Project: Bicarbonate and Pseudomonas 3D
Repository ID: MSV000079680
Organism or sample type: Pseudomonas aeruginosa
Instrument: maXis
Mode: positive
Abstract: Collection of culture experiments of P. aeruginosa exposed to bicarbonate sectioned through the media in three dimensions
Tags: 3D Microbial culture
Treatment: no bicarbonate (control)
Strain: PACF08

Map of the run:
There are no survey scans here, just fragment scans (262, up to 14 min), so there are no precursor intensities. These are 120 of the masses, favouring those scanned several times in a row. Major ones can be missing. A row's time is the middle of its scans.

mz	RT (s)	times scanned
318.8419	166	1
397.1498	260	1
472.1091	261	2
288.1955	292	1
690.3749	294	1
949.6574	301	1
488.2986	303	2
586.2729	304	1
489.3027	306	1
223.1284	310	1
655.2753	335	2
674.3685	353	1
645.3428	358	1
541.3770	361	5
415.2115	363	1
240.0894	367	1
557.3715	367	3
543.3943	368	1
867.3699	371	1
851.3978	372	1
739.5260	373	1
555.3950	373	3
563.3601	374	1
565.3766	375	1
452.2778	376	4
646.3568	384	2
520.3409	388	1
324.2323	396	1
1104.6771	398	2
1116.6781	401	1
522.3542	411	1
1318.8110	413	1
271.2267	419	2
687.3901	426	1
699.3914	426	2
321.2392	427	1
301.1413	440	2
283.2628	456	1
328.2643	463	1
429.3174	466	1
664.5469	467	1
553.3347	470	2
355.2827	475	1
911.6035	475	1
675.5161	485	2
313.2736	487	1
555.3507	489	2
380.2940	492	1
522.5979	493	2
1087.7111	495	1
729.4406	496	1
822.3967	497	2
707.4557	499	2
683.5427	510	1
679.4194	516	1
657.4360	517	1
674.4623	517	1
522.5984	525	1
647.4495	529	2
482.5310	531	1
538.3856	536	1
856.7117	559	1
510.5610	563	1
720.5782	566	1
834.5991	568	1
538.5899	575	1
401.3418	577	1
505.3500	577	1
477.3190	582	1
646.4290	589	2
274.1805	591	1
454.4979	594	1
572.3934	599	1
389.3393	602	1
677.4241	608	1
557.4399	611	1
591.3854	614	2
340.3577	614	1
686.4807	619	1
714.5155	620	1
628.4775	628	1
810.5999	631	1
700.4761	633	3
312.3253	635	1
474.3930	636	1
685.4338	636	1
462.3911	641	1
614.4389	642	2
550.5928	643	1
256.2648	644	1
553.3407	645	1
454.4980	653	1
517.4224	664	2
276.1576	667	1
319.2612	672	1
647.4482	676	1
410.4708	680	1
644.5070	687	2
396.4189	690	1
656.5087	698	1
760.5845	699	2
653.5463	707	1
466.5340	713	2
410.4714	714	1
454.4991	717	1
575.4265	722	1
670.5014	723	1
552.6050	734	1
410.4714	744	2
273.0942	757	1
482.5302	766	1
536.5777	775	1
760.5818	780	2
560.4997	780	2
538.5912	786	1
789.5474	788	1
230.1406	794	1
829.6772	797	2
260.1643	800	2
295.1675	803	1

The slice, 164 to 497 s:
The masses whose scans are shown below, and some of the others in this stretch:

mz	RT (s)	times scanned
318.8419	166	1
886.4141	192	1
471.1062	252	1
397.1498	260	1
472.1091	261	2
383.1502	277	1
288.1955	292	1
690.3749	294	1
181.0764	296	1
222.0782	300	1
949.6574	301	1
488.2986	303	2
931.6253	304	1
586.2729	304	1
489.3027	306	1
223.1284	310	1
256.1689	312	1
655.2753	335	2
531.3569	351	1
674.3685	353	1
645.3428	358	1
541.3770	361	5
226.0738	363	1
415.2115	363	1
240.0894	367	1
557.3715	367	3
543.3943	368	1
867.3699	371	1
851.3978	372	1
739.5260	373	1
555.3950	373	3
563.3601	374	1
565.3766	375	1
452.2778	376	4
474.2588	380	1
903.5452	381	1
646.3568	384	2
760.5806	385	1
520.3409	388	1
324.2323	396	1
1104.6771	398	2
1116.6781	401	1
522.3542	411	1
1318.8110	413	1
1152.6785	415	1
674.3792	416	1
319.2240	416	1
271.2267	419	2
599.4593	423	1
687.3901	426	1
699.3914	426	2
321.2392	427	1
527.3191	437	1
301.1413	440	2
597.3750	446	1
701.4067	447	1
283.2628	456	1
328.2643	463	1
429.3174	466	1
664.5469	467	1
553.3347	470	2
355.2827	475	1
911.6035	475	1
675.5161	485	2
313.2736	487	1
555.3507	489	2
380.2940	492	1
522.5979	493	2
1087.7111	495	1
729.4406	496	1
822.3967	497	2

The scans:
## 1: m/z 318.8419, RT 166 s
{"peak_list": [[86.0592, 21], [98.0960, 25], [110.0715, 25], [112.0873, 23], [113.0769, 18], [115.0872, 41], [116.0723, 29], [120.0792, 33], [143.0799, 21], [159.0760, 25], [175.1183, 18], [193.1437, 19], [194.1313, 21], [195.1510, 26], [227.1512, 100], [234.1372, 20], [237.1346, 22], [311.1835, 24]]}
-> Low-mass fragments fit 115.0872 C5H11N2O+, 98.0960 C6H12N+, 86.0592 C4H8NO+.

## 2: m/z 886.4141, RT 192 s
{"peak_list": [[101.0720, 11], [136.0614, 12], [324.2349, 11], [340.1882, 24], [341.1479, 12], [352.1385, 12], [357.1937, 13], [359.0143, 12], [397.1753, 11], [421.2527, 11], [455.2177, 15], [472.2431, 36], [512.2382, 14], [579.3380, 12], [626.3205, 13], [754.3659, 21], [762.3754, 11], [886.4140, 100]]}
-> Neutral losses: C5H8O4 to 754.3659. Low-mass fragments fit 101.0720 C4H9N2O+.

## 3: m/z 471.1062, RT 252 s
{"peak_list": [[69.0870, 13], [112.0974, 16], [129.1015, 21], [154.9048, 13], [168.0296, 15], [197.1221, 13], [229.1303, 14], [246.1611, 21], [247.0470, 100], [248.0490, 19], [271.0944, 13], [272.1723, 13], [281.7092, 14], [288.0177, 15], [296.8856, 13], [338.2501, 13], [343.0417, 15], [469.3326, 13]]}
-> Tentative composition C26H16N4NaO4+. This ion alone may not settle the call.

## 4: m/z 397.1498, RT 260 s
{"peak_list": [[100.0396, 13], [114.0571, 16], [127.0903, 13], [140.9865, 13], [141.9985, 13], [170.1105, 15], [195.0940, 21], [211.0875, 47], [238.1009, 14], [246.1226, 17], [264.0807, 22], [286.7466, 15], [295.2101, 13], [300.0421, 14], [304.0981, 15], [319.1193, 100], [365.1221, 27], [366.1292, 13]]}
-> Neutral losses: CH4O to 365.1221. Low-mass fragments fit 100.0396 C4H6NO2+.

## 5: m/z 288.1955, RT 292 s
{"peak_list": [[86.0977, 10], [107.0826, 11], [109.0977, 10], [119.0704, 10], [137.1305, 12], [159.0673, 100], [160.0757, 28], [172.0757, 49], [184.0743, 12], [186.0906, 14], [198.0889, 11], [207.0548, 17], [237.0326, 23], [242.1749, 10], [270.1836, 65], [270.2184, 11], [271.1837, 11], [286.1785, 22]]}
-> Composition C18H26NO2+; not identified further. Estimated probability 0.99.
Fragment ions:
- 159.0673: C10H9NO+•
- 160.0757: C10H10NO+
- 172.0757: C11H10NO+
- 186.0906: C12H12NO+
- 270.1836: C18H24NO+ (H2O lost)

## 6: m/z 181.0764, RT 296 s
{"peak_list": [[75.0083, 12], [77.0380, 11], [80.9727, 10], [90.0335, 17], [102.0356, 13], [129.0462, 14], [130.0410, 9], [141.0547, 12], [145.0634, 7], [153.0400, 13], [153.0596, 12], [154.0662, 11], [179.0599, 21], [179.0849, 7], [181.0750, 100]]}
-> Composition C12H9N2+; not identified further.

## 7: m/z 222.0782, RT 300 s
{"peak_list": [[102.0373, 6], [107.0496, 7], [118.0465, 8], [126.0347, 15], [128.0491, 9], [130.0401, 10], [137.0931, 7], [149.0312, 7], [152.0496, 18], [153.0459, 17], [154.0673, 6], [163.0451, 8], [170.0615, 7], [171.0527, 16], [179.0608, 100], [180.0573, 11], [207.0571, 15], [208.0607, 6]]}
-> Low-mass fragments fit 128.0491 C9H6N+, 107.0496 C7H7O+. Ranked ion formulas (unconfirmed): C11H13ClN3+ 0.15.

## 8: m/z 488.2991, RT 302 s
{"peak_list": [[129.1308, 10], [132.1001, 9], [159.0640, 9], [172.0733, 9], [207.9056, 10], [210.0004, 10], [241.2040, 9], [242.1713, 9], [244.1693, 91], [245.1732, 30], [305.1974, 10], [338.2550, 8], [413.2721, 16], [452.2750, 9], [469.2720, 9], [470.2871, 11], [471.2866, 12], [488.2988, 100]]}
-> Likely glycocholic acid, CC(CCC(=O)NCC(=O)O)C1CCC2C3C(O)CC4CC(O)CCC4(C)C3CC(O)C12C or a close isomer (C26H43NO6, [M+Na]+). Estimated probability 0.83. Likely class: Steroids and steroid derivatives. This scan alone may not settle the call.
Fragment ions:
- 159.0640: C7H11O4+
- 172.0733: C9H11NNaO+
- 210.0004: C6H5NNaO6+
- 242.1713: C11H25NNaO3+
- 244.1693: C16H22NO+
- 338.2550: C16H36NO6+
- 470.2871: C26H41NNaO5+ (H2O lost)
- 488.2988: precursor
Possible structures for C26H43NO6 [M+Na]+ (probability):
- glycocholic acid, CC(CCC(=O)NCC(=O)O)C1CCC2C3C(O)CC4CC(O)CCC4(C)C3CC(O)C12C 36%
- CC(CCC(=O)NCC(=O)O)C1CCC2C3(O)CCC4CC(O)CCC4(C)C3CC(O)C12C 8%
- CC(CCC(=O)NCC(=O)O)C1CCC2C3CC(O)C4CC(O)CCC4(C)C3CC(O)C12C 3%
- none of these 53%

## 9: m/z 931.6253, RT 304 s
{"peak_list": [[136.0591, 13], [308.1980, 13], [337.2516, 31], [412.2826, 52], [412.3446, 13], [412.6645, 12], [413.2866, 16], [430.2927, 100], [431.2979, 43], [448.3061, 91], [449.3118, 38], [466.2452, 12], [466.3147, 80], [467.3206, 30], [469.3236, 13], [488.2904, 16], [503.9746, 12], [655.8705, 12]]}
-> Appears at about the same time as scan 8, and together they fit one molecule, C26H43NO6, as [M+Na]+ there and [2M+H]+ here. That would make the ion C52H87N2O12+.
Fragment ions:
- 136.0591: C4H10NO4+
- 337.2516: C24H33O+
- 412.2826: C26H38NO3+
- 430.2927: C26H40NO4+
- 448.3061: C26H42NO5+
- 466.3147: C26H44NO6+

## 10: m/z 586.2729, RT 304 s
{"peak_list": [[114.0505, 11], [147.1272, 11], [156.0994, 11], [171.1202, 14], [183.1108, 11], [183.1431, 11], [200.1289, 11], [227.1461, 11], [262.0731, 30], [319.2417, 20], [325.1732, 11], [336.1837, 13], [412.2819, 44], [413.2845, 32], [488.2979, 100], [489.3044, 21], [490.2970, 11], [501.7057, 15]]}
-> Neutral losses: H3PO4 to 488.2979.

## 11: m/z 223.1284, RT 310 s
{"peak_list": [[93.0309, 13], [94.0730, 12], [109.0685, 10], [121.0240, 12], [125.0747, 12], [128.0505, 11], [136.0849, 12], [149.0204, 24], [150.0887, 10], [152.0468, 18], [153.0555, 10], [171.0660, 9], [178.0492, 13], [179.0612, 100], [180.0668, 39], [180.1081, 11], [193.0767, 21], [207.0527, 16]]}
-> Unknown.

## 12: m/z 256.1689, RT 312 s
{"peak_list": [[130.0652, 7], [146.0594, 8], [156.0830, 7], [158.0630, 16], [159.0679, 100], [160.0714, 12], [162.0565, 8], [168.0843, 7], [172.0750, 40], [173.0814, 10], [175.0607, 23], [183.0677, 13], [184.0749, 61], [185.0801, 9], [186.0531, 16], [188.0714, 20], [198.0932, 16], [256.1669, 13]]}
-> Ranked ion formulas (unconfirmed): C17H22NO+ 0.65. Top candidate: [M+H]+ of C17H21NO. If C17H22NO+: fragment formulas: 184.0749 C12H10NO+, 172.0750 C11H10NO+, 146.0594 C9H8NO+, 130.0652 C9H8N+.

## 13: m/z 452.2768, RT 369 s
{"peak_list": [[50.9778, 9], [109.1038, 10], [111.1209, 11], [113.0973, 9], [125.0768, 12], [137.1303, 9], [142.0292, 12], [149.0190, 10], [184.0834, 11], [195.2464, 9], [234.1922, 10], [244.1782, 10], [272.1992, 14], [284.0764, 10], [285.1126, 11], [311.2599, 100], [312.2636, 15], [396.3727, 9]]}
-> Lipid: LPE 16:1 (C21H42NO7P, [M+H]+).
Fragment ions:
- 272.1992: C18H26NO+
- 311.2599: C19H35O3+

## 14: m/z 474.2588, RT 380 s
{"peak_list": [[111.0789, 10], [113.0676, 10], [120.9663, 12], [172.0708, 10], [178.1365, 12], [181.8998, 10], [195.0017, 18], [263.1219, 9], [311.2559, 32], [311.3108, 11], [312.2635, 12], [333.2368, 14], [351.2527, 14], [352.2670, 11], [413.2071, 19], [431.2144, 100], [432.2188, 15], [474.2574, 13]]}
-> Elutes with scan 13, and the two masses fit one molecule, C21H42NO7P, as [M+H]+ there and [M+Na]+ here. Tentatively the lipid LPE 16:1 (C21H42NO7P, [M+Na]+). Estimated probability 0.53.
Fragment ions:
- 111.0789: C5H12NaO+
- 195.0017: C3H9NaO6P+
- 333.2368: C19H34NaO3+
- 413.2071: C19H35NaO6P+ (C2H7NO lost)
- 431.2144: C19H37NaO7P+ (C2H5N lost)
- 474.2574: precursor

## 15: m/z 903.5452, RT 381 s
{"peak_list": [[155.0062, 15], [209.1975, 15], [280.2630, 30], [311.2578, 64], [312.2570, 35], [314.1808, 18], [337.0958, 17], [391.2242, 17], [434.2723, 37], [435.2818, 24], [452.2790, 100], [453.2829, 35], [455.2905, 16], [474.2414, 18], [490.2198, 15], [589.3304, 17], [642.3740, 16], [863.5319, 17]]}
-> Comes out with scan 13, and the two masses fit one molecule, C21H42NO7P, as [M+H]+ there and [2M+H]+ here. Tentatively the lipid LPE 16:1 (C21H42NO7P, [2M+H]+). This ion alone may not settle the call. Estimated probability 0.51.
Fragment ions:
- 280.2630: C18H34NO+
- 311.2578: C19H35O3+
- 642.3740: C26H62NO12P2+

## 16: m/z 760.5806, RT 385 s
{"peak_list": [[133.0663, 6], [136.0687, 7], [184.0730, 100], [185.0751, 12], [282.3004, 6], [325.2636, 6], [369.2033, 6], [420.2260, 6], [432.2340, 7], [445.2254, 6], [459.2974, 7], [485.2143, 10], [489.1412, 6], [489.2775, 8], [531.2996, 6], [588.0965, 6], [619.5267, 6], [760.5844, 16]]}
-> Fragments are those of a phosphatidylcholine. Mass fits PC 34:1, C42H82NO8P, as [M+H]+.
Fragment ions:
- 184.0730: C5H15NO4P+
- 619.5267: C39H71O5+
- 760.5844: precursor

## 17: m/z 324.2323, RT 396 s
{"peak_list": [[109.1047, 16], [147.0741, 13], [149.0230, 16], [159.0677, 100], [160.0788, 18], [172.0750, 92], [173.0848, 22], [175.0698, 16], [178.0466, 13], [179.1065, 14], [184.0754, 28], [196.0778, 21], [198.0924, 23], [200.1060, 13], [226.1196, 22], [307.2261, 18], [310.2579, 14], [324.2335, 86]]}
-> Composition C22H30NO+; not identified further.

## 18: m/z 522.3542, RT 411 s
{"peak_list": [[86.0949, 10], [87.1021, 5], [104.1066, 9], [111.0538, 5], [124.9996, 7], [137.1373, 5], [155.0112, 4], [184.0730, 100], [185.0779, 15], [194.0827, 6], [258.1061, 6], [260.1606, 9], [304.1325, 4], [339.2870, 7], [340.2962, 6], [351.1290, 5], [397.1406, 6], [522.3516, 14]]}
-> Lipid: LPC 18:1 (C26H52NO7P, [M+H]+).
Fragment ions:
- 104.1066: C5H14NO+
- 124.9996: C2H6O4P+
- 184.0730: C5H15NO4P+
- 339.2870: C21H39O3+
- 522.3516: precursor

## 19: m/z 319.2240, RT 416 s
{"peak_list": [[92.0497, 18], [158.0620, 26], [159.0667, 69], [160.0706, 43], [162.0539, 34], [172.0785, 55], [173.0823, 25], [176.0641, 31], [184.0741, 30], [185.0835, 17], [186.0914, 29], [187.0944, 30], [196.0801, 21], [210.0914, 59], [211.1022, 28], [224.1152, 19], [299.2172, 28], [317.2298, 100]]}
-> Neutral losses: HF to 299.2172. Low-mass fragments fit 92.0497 C6H6N+.

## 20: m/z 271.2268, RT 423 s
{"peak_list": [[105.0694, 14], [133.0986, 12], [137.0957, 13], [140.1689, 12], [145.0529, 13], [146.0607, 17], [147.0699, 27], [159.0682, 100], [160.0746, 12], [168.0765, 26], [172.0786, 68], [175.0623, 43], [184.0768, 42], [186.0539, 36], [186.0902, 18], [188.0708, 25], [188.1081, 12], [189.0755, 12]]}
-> Not annotated.

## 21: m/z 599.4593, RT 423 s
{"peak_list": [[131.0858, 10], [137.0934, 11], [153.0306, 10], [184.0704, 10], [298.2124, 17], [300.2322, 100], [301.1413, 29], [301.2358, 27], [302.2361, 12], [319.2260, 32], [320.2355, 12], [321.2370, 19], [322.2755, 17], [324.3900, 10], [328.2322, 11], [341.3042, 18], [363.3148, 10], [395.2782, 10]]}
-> Possibly a dimer of the ion at 300.2322. Low-mass fragments fit 131.0858 C10H11+.

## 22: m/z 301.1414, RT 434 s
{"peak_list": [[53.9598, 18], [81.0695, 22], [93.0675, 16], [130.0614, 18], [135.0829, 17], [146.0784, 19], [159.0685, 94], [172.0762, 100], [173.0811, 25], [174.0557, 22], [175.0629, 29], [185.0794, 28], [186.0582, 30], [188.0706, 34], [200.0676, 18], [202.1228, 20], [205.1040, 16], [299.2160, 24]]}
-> Low-mass fragments fit 81.0695 C6H9+.

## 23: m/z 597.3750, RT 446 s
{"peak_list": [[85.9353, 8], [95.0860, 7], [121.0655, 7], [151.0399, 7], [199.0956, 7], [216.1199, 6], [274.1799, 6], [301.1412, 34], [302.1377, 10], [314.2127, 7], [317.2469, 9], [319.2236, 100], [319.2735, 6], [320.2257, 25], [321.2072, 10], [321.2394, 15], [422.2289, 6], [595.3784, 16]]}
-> Low-mass fragments fit 121.0655 C8H9O+, 95.0860 C7H11+.

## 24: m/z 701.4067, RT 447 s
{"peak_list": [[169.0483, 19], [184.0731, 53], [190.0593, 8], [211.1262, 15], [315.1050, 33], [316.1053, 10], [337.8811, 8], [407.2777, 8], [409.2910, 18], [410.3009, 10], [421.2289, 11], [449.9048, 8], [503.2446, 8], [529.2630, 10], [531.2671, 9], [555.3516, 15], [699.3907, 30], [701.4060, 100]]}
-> Neutral losses: C6H10O4 to 555.3516.

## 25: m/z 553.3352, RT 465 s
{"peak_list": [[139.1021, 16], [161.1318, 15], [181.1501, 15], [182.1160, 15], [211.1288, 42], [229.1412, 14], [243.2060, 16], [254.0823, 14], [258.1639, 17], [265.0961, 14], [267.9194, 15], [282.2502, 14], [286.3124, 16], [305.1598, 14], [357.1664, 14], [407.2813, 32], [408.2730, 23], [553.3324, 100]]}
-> Ion C28H50NaO9+, likely [M+Na]+ of C28H50O9; structure open. This scan alone may not settle the call. Estimated probability 0.82.
Fragment ions:
- 161.1318: C12H17+
- 211.1288: C10H20NaO3+
- 229.1412: C10H22NaO4+
- 305.1598: C14H25O7+
- 407.2813: C24H39O5+
- 553.3324: precursor
Possible structures for C28H50O9 [M+Na]+ (probability):
- CCCCCCC=CCC(CC(=O)OC(CCCCCCC)CC(=O)O)OC1OC(C)C(O)C(O)C1O 9%
- CCCCCCCC=CC(CC(=O)O)OC(=O)CC(CCCCCCC)OC1OC(C)C(O)C(O)C1O (in silico) 9%
- none of these 82%

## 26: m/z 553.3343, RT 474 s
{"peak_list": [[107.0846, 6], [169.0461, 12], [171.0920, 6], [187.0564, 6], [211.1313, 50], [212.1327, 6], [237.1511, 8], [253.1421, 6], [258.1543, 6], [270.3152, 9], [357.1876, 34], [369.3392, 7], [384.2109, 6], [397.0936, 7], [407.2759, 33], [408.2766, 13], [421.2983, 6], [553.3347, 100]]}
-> Ion C28H50NaO9+, likely [M+Na]+ of C28H50O9; structure open. Estimated probability 0.92. Likely class: Fatty Acyls. This scan alone may not settle the call.
Fragment ions:
- 107.0846: C8H11+
- 169.0461: C6H10NaO4+
- 187.0564: C6H12NaO5+
- 407.2759: C22H40NaO5+
- 553.3347: precursor
Possible structures for C28H50O9 [M+Na]+ (probability):
- CCCCCCC=CCC(CC(=O)OC(CCCCCCC)CC(=O)O)OC1OC(C)C(O)C(O)C1O 11%
- CCCCCCCC=CC(CC(=O)O)OC(=O)CC(CCCCCCC)OC1OC(C)C(O)C(O)C1O (in silico) 10%
- none of these 79%

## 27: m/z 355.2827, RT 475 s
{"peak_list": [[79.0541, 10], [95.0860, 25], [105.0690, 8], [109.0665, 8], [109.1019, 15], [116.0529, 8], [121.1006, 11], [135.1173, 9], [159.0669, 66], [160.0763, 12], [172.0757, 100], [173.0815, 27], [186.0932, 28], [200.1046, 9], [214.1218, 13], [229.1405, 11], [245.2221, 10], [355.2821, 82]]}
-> Tentative composition C24H36NO+. What was isolated is the M+1 isotope of that ion. Estimated probability 0.56.

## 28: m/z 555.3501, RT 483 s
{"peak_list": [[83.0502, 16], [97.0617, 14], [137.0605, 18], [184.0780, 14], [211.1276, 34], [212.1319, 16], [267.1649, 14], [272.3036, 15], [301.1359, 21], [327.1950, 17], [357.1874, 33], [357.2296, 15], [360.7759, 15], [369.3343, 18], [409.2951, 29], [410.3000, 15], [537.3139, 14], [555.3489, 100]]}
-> Tentative composition C28H52NaO9+. This scan alone may not settle the call.

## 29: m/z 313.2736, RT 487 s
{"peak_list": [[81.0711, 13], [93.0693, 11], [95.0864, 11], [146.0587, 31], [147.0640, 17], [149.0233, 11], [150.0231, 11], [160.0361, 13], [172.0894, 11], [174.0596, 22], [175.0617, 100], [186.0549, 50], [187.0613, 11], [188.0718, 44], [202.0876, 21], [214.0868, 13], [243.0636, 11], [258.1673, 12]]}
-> Tentative composition C19H37O3+. Some main peaks are unassigned, so the spectrum may be mixed.

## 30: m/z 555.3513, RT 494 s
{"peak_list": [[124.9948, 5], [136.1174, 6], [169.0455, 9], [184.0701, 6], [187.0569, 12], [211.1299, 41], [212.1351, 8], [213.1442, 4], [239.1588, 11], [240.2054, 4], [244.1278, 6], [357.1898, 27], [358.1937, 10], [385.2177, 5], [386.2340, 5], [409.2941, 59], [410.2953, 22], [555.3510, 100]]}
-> Tentatively CCCCCCCCCC(CC(=O)O)OC(=O)CC(CCCCCCC)OC1OC(C)C(O)C(O)C1O or a related isomer (C28H52O9, [M+Na]+). Estimated probability 0.51. Likely class: Fatty Acyls.
Fragment ions:
- 169.0455: C6H10NaO4+
- 187.0569: C6H12NaO5+
- 211.1299: C10H20NaO3+
- 213.1442: C10H22NaO3+
- 385.2177: C18H34NaO7+
- 555.3510: precursor
Possible structures for C28H52O9 [M+Na]+ (probability):
- CCCCCCCCCC(CC(=O)O)OC(=O)CC(CCCCCCC)OC1OC(C)C(O)C(O)C1O 40%
- CCCCCCCCCC(CC(=O)OC(CCCCCCC)CC(=O)O)OC1OC(C)C(O)C(O)C1O 15%
- none of these 45%

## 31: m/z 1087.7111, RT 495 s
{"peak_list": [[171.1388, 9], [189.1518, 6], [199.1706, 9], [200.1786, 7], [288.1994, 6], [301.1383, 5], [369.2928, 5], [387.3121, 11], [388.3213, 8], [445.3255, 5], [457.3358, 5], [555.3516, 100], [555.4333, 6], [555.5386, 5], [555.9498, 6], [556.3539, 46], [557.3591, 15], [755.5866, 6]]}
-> Tentative composition C56H104NaO18+. This scan alone may not settle the call. Some main peaks are unassigned, so the spectrum may be mixed.

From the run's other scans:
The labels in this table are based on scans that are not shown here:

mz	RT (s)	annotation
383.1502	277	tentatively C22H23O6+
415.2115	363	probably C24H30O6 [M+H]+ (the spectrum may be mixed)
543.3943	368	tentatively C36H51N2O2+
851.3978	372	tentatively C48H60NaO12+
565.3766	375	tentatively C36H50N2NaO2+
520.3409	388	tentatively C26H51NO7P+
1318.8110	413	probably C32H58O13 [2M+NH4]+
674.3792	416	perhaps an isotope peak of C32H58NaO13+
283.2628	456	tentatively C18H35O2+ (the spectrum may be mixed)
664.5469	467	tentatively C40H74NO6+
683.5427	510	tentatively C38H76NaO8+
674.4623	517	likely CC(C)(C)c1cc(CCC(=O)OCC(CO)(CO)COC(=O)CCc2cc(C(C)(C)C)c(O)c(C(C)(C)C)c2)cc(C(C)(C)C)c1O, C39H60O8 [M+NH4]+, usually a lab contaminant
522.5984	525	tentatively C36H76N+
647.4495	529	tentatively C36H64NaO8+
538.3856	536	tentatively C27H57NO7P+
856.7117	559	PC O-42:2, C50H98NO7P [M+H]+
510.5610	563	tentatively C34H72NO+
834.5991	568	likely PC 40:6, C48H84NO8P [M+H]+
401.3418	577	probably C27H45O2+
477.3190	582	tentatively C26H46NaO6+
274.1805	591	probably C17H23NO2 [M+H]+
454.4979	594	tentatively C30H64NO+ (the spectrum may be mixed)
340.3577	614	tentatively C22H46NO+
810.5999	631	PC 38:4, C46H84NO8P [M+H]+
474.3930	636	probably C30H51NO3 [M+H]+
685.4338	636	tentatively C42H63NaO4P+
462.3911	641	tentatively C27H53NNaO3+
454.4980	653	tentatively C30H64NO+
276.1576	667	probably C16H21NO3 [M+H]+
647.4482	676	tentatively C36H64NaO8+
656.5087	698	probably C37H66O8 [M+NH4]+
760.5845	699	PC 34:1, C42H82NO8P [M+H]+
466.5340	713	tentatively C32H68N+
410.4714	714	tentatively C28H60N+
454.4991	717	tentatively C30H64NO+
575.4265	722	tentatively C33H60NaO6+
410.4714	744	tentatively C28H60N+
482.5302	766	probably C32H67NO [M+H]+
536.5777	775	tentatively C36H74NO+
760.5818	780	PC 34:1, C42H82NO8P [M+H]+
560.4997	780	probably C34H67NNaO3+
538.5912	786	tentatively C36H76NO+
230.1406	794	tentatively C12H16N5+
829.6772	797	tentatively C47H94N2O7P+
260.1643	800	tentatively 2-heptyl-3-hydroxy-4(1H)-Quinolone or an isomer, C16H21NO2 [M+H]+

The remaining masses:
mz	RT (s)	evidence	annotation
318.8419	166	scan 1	unlabelled
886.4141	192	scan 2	unlabelled
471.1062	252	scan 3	tentatively C26H16N4NaO4+
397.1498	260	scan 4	unlabelled
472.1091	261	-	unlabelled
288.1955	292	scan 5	C18H26NO2+
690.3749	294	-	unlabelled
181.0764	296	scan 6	probably C12H9N2+
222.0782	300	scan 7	unlabelled
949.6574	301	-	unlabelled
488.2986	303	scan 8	likely glycocholic acid or an isomer, C26H43NO6 [M+Na]+
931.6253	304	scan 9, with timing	probably [2M+H]+ of the molecule that gives 488.2986 (likely glycocholic acid or an isomer)
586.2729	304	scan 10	unlabelled
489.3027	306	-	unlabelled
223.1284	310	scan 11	unlabelled
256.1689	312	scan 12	unlabelled
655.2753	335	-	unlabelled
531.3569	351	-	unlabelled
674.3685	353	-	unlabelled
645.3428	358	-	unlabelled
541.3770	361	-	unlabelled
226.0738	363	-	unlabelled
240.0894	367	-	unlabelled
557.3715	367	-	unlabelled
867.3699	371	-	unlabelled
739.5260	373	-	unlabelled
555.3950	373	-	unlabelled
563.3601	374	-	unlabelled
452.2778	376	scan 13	LPE 16:1, C21H42NO7P [M+H]+
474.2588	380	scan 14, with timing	probably [M+Na]+ of the molecule that gives 452.2778 (LPE 16:1)
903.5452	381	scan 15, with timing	probably [2M+H]+ of the molecule that gives 452.2778 (LPE 16:1)
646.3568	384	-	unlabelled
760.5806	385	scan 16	PC 34:1, C42H82NO8P [M+H]+
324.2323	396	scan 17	probably C22H30NO+
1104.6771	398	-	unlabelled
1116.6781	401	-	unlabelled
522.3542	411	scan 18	LPC 18:1, C26H52NO7P [M+H]+
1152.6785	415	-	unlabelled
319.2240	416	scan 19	unlabelled
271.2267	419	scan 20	unlabelled
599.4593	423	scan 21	unlabelled
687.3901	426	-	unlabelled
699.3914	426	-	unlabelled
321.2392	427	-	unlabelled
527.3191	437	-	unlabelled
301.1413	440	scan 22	unlabelled
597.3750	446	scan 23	unlabelled
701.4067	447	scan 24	unlabelled
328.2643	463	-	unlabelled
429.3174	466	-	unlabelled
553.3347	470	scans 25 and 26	probably C28H50O9 [M+Na]+
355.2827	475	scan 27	perhaps an isotope peak of C24H36NO+
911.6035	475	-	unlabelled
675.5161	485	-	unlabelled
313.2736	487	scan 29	tentatively C19H37O3+ (the spectrum may be mixed)
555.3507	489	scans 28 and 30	tentatively CCCCCCCCCC(CC(=O)O)OC(=O)CC(CCCCCCC)OC1OC(C)C(O)C(O)C1O or an isomer, C28H52O9 [M+Na]+
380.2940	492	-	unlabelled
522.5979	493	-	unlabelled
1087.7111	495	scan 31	tentatively C56H104NaO18+ (the spectrum may be mixed)
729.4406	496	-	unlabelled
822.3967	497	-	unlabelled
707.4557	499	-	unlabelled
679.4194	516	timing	probably [M+Na]+ of the molecule that gives 674.4623 (C39H60O8), usually a lab contaminant
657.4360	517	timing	probably [M+H]+ of the molecule that gives 674.4623 (C39H60O8), usually a lab contaminant
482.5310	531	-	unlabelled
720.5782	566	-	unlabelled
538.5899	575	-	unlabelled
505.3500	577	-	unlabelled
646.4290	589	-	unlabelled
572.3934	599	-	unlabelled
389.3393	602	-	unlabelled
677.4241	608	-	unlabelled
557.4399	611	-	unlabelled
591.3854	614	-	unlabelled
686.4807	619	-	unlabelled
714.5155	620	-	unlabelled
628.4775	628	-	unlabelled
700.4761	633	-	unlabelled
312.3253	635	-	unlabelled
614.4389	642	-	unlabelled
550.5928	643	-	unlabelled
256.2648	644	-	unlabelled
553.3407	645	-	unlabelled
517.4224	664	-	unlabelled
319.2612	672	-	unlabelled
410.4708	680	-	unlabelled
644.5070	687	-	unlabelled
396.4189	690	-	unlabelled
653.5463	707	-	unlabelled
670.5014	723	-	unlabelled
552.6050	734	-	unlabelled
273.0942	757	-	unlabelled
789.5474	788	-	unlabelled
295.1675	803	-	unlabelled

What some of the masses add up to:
- At 303 s, 2 masses probably come from one molecule, likely glycocholic acid or an isomer (C26H43NO6): 488.2986 [M+Na]+ and 931.6253 [2M+H]+.
- At 376 s, 3 masses probably come from one molecule, LPE 16:1 (C21H42NO7P): 452.2778 [M+H]+, 474.2588 [M+Na]+ and 903.5452 [2M+H]+.
- At 517 s, 3 masses probably come from one molecule, likely CC(C)(C)c1cc(CCC(=O)OCC(CO)(CO)COC(=O)CCc2cc(C(C)(C)C)c(O)c(C(C)(C)C)c2)cc(C(C)(C)C)c1O (C39H60O8), usually a lab contaminant: 674.4623 [M+NH4]+, 657.4360 [M+H]+ and 679.4194 [M+Na]+.